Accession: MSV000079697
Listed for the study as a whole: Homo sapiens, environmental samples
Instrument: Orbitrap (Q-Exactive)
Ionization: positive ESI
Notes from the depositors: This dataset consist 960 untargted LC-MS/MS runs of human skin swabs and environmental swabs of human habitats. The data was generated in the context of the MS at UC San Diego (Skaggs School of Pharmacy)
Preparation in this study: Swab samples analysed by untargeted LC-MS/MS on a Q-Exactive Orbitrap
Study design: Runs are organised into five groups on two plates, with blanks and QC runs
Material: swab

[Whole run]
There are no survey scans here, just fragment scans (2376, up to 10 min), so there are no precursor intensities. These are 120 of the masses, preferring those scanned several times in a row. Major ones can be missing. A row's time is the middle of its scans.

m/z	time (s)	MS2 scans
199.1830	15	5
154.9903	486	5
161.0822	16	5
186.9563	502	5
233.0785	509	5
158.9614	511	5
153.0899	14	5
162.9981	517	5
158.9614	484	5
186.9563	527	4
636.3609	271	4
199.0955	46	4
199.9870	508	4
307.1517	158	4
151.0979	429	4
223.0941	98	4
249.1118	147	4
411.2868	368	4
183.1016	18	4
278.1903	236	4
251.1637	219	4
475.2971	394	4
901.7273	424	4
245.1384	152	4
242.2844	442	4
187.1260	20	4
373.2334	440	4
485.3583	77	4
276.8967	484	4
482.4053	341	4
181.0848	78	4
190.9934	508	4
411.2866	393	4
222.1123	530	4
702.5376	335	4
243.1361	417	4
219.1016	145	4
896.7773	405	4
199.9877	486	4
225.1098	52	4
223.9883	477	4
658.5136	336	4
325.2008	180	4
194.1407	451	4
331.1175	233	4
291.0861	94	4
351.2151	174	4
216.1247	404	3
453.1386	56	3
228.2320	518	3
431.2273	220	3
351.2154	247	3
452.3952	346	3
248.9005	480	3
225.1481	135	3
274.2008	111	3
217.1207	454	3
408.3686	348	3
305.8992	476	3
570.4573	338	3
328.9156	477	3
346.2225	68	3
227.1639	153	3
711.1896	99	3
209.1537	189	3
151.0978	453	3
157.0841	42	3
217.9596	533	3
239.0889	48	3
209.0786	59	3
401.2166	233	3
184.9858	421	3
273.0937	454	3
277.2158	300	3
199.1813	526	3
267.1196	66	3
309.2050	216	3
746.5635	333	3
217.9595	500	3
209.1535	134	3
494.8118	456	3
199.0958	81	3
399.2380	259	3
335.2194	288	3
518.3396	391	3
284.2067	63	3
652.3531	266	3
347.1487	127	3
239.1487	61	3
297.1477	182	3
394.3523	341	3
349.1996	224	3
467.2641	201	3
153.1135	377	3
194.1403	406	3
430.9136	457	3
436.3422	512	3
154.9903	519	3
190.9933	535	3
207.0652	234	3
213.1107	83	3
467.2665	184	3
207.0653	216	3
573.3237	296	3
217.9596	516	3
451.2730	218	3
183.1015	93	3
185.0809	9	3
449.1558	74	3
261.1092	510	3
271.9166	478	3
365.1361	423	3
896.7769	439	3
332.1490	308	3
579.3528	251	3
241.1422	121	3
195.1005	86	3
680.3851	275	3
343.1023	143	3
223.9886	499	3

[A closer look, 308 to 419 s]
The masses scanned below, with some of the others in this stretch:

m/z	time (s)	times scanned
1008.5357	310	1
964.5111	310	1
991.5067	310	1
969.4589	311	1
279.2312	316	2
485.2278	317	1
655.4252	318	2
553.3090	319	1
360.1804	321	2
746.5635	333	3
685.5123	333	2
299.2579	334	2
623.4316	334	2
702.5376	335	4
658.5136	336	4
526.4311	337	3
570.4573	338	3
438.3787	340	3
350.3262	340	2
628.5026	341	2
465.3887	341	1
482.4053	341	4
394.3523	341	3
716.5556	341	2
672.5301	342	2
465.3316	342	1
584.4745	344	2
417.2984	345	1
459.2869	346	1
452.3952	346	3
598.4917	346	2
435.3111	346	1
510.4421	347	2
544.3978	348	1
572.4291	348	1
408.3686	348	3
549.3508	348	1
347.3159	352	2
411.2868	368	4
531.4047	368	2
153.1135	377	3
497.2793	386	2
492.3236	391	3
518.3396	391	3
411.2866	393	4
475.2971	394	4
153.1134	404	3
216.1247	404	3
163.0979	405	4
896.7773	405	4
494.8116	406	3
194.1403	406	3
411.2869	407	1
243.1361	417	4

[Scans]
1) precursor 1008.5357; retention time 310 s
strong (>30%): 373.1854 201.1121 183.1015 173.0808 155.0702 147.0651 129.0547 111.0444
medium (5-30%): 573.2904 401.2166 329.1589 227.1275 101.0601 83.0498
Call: Best ion formula, uncertain: C48H82NO21+. Estimated probability 0.84.
Peak assignments:
83.0498: C5H7O+
101.0601: C5H9O2+
111.0444: C6H7O2+
129.0547: C6H9O3+
147.0651: C6H11O4+
155.0702: C8H11O3+
173.0808: C8H13O4+
183.1015: C10H15O3+
201.1121: C10H17O4+
227.1275: C12H19O4+
329.1589: C16H25O7+
373.1854: C18H29O8+
401.2166: C20H33O8+
573.2904: C28H45O12+

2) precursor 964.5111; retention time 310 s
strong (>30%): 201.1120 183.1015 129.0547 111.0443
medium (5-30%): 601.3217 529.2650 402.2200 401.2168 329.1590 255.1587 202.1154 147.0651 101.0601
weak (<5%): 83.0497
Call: Ion C46H78NO20+, likely [M+NH4]+ of C46H74O20; structure open. Estimated probability 0.87. Class: Carboxylic acids and derivatives.
Candidates for C46H74O20 [M+NH4]+, with the chance of each:
O=C(O)CCCCC(=O)OCCCCOC(=O)CCCCC(=O)OCCCCOC(=O)CCCCC(=O)OCCCCOC(=O)CCCCC(=O)OCCCCOC(=O)CCCCC(=O)O (in silico) (15%)
CCC(COC(=O)CCCCC(=O)O)OC(=O)CCCCC(=O)OCC(CC)OC(=O)CCCCC(=O)OC(CC)COC(=O)CCCCC(=O)OC(CC)COC(=O)CCCCC(=O)O (in silico) (3%)
none of these (82%)
Peak assignments:
83.0497: C5H7O+
101.0601: C5H9O2+
111.0443: C6H7O2+
129.0547: C6H9O3+
147.0651: C6H11O4+
183.1015: C10H15O3+
201.1120: C10H17O4+
255.1587: C14H23O4+
329.1590: C16H25O7+
401.2168: C20H33O8+
601.3217: C30H49O12+

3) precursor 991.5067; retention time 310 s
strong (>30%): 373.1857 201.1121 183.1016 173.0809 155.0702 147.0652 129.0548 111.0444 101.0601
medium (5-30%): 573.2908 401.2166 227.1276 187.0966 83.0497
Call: Best ion formula, uncertain: C48H79O21+. Another ion of the same compound would help confirm this. Estimated probability 0.68.
Peak assignments:
83.0497: C5H7O+
101.0601: C5H9O2+
111.0444: C6H7O2+
129.0548: C6H9O3+
147.0652: C6H11O4+
155.0702: C8H11O3+
173.0809: C8H13O4+
183.1016: C10H15O3+
187.0966: C9H15O4+
201.1121: C10H17O4+
227.1276: C12H19O4+
373.1857: C18H29O8+
401.2166: C20H33O8+
573.2908: C28H45O12+

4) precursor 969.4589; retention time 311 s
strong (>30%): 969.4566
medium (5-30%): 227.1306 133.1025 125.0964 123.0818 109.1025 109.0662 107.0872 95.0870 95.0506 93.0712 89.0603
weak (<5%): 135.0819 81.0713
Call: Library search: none. Formula: undetermined. Low-mass fragments fit 89.0603 C4H9O2+. Possible markers: 89.0603 (polyethylene glycol unit).

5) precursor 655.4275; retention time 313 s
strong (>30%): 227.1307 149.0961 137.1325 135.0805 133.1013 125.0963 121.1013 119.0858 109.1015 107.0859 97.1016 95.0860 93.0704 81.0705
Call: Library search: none. Tentative formulas, best first: C32H63O13+, score 0.51; C33H59N4O9+, score 0.15. If right, neutral C32H62O13, [M+H]+. Under C32H63O13+: assigned ions: 149.0961 C10H13O+, 137.1325 C10H17+, 133.1013 C10H13+, 121.1013 C9H13+, 119.0858 C9H11+, 109.1015 C8H13+, 107.0859 C8H11+, 97.1016 C7H13+, 95.0860 C7H11+, 93.0704 C7H9+, 81.0705 C6H9+.

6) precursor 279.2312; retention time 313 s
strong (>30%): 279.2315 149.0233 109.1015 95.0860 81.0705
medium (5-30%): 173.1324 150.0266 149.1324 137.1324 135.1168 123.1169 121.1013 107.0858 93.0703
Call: Likely the lipid FA 18:3 (C18H30O2, [M+H]+). Estimated probability 0.82.
Peak assignments:
81.0705: C6H9+
93.0703: C7H9+
95.0860: C7H11+
107.0858: C8H11+
109.1015: C8H13+
121.1013: C9H13+
123.1169: C9H15+
135.1168: C10H15+
137.1324: C10H17+
149.1324: C11H17+
279.2315: precursor

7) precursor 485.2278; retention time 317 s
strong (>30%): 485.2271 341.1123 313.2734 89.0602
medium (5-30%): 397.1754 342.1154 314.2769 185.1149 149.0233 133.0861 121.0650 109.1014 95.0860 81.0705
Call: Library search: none. Formula: undetermined. Low-mass fragments fit 121.0650 C8H9O+, 109.1014 C8H13+, 95.0860 C7H11+, 89.0602 C4H9O2+, 81.0705 C6H9+. Possible markers: 89.0602 (polyethylene glycol unit).

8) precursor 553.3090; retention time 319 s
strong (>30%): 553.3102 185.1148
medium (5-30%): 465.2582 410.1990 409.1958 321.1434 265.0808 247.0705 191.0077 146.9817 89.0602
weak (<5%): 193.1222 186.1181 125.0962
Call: Ion C24H51NaO10P+, likely [M+Na]+ of C24H51O10P; structure open. Estimated probability 0.80.
Candidates for C24H51O10P [M+Na]+, with the chance of each:
tris[2-(2-butoxyethoxy)ethyl] phosphate, CCCCOCCOCCOP(=O)(OCCOCCOCCCC)OCCOCCOCCCC (48%)
tris[1-(1-butoxyethoxy)ethyl] phosphate, CCCCOC(C)OC(C)OP(=O)(OC(C)OC(C)OCCCC)OC(C)OC(C)OCCCC (3%)
CC(C)COCCOCCOP(=O)(OCCOCCOCC(C)C)OCCOCCOCC(C)C (in silico) (3%)
none of these (46%)
Peak assignments:
89.0602: C4H9O2+
146.9817: C2H5NaO4P+
185.1148: C8H18NaO3+
191.0077: C4H9NaO5P+
193.1222: C12H17O2+
247.0705: C8H17NaO5P+
265.0808: C8H19NaO6P+
321.1434: C12H27NaO6P+
409.1958: C16H35NaO8P+
465.2582: C20H43NaO8P+ (loss of C4H8O2)
553.3102: precursor

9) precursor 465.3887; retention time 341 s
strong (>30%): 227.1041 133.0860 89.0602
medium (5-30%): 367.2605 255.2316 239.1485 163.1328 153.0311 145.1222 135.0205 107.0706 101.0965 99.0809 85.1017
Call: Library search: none. Formula: undetermined. Low-mass fragments fit 163.1328 C8H19O3+, 107.0706 C4H11O3+, 101.0965 C6H13O+, 99.0809 C6H11O+, 89.0602 C4H9O2+, 85.1017 C6H13+. Possible markers: 89.0602 (polyethylene glycol unit).

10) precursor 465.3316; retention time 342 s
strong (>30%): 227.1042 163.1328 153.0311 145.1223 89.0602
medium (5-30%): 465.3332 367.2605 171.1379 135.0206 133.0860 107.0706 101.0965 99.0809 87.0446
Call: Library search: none. Formula: undetermined. Low-mass fragments fit 163.1328 C8H19O3+, 107.0706 C4H11O3+, 101.0965 C6H13O+, 99.0809 C6H11O+, 89.0602 C4H9O2+, 87.0446 C4H7O2+. Possible markers: 89.0602 (polyethylene glycol unit).

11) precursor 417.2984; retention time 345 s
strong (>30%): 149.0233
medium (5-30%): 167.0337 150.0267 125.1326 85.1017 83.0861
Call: Ion C26H41O4+, likely [M+H]+ of C26H40O4; structure open. Estimated probability 0.78.
Candidates for C26H40O4 [M+H]+, with the chance of each:
CCCCCC=CCCOC(=O)c1ccccc1C(=O)OCCCCCCCCC (in silico) (13%)
none of these (87%)
Peak assignments:
83.0861: C6H11+
85.1017: C6H13+
125.1326: C9H17+
149.0233: C8H5O3+
167.0337: C8H7O4+

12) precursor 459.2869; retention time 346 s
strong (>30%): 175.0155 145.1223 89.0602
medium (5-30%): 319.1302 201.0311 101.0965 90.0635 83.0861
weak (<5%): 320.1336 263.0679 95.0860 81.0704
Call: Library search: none. Tentative formulas, best first: C24H44O6P+, score 0.58. If right, neutral C24H43O6P, [M+H]+. Under C24H44O6P+: peaks explained: 319.1302 C14H24O6P+, 263.0679 C10H16O6P+, 201.0311 C8H10O4P+, 175.0155 C6H8O4P+, 145.1223 C8H17O2+, 101.0965 C6H13O+, 95.0860 C7H11+, 83.0861 C6H11+, 81.0704 C6H9+.

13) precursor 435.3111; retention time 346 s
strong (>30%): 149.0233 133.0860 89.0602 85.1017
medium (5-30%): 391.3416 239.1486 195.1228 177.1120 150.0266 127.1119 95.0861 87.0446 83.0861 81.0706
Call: Best ion formula, uncertain: C26H43O5+. Another ion of the same compound would help confirm this. Estimated probability 0.69.
Peak assignments:
81.0706: C6H9+
83.0861: C6H11+
85.1017: C6H13+
87.0446: C4H7O2+
95.0861: C7H11+
127.1119: C8H15O+
149.0233: C8H5O3+
195.1228: C8H19O5+

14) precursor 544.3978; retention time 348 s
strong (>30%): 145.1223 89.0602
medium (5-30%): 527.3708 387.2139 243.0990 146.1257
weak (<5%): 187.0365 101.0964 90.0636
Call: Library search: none. Tentative formulas, best first: C28H54N3O7+, score 0.18; C31H55NNaO5+, score 0.08. Low-mass fragments fit 89.0602 C4H9O2+. Possible markers: 89.0602 (polyethylene glycol unit).

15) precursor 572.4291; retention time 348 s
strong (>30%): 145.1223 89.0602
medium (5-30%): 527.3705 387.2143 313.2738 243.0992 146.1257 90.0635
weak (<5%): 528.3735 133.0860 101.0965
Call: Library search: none. Formula: undetermined. Losses from the precursor: C2H7N to 527.3705. Low-mass fragments fit 89.0602 C4H9O2+. Possible markers: 89.0602 (polyethylene glycol unit).

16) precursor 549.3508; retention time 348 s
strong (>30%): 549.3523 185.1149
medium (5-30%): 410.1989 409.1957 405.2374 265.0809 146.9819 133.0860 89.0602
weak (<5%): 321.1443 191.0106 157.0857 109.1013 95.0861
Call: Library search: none. Formula: undetermined. Low-mass fragments fit 109.1013 C8H13+, 95.0861 C7H11+, 89.0602 C4H9O2+. Possible markers: 89.0602 (polyethylene glycol unit).

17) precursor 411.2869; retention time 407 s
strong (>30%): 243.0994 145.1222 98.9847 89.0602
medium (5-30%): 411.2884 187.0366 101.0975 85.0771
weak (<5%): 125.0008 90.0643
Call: Ion C20H44O6P+, likely [M+H]+ of C20H43O6P; structure open. Estimated probability 0.94. Class: Organic phosphoric acids and derivatives.
Candidates for C20H43O6P [M+H]+, with the chance of each:
CCCCCCCCCCCCOP(=O)(O)OCCOCCOCCCC (in silico) (13%)
none of these (87%)
Peak assignments:
89.0602: C4H9O2+
98.9847: H4O4P+
125.0008: C2H6O4P+
145.1222: C8H17O2+
187.0366: C4H12O6P+
243.0994: C8H20O6P+
411.2884: precursor

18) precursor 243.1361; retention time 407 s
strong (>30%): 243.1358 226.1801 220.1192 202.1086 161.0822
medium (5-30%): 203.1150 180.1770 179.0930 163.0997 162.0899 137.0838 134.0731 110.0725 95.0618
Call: Ion formula C12H15N6+; adduct and structure open. Another ion of the same compound would help confirm this. Estimated probability 0.92.
Peak assignments:
161.0822: C8H9N4+ (loss of C4H6N2)
202.1086: C10H12N5+ (loss of C2H3N)
243.1358: precursor

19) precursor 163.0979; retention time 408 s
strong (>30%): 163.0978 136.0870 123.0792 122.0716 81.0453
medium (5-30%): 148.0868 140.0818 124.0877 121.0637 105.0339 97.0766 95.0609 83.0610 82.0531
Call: Ion formula C8H11N4+; adduct and structure open. Estimated probability 1.00.
Peak assignments:
81.0453: C4H5N2+ (loss of C4H6N2)
83.0610: C4H7N2+ (loss of C4H4N2)
95.0609: C5H7N2+ (loss of C3H4N2)
97.0766: C5H9N2+ (loss of C3H2N2)
122.0716: C6H8N3+ (loss of C2H3N)
124.0877: C6H10N3+ (loss of C2HN)
136.0870: C7H10N3+ (loss of HCN)
163.0978: precursor

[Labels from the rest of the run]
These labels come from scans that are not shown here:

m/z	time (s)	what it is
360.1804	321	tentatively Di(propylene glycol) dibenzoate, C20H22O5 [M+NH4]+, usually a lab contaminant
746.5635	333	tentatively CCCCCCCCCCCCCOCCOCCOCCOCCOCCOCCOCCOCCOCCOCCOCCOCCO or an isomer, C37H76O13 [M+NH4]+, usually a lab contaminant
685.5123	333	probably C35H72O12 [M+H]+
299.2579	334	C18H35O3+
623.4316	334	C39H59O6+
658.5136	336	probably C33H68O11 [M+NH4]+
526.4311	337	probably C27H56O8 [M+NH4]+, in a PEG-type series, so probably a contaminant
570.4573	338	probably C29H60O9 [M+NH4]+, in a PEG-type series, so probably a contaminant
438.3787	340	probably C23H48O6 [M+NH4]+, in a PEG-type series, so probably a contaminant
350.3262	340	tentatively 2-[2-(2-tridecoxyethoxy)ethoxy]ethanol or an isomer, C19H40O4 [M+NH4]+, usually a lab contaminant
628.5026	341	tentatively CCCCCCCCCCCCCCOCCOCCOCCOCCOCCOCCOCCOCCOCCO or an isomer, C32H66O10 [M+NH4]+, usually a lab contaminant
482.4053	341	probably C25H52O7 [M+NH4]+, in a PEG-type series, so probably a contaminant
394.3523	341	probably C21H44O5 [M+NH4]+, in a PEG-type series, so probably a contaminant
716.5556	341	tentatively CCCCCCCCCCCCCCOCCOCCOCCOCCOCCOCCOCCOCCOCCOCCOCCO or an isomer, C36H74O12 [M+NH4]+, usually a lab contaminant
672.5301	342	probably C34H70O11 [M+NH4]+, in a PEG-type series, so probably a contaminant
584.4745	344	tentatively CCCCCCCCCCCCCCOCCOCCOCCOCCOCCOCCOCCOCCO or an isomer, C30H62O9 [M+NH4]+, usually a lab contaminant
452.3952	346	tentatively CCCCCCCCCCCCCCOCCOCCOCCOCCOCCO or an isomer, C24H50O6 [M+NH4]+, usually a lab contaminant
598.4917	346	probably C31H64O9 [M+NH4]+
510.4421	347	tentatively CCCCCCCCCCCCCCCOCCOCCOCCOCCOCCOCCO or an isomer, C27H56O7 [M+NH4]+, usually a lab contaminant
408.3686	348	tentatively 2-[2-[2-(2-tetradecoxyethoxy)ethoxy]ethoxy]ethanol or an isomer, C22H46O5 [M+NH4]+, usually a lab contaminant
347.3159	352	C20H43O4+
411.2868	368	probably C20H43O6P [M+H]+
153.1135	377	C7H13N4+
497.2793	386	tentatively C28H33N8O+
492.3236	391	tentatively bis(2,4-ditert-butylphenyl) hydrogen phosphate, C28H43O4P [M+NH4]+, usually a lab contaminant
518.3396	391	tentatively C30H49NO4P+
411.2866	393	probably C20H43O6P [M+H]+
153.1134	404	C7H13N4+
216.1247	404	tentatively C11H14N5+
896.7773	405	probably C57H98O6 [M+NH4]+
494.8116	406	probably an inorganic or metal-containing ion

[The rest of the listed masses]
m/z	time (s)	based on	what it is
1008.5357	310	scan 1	tentatively C48H82NO21+
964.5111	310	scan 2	probably C46H74O20 [M+NH4]+
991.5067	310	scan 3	tentatively C48H79O21+
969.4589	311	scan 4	not assigned
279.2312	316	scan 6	likely FA 18:3, C18H30O2 [M+H]+
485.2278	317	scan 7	not assigned
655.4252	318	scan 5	not assigned
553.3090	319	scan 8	probably C24H51O10P [M+Na]+
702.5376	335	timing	probably [M+NH4]+ of the molecule that gives 685.5123 (C35H72O12)
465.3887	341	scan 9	not assigned
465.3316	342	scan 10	not assigned
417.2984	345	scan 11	probably C26H40O4 [M+H]+
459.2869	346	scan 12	not assigned
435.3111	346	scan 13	tentatively C26H43O5+
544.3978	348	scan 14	not assigned
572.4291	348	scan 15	not assigned
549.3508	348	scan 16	not assigned
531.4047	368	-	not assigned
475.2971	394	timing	probably [M+H]+ of the molecule that gives 492.3236 (C28H43O4P), usually a lab contaminant
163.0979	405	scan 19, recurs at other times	C8H11N4+ (perhaps background, or a peak's tail)
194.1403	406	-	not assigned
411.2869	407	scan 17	probably C20H43O6P [M+H]+
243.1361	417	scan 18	probably C12H15N6+

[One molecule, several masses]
- At 333 s, 2 masses probably come from one molecule, C35H72O12: 685.5123 [M+H]+ and 702.5376 [M+NH4]+.
- At 391 s, 2 masses probably come from one molecule, tentatively bis(2,4-ditert-butylphenyl) hydrogen phosphate (C28H43O4P), usually a lab contaminant: 492.3236 [M+NH4]+ and 475.2971 [M+H]+.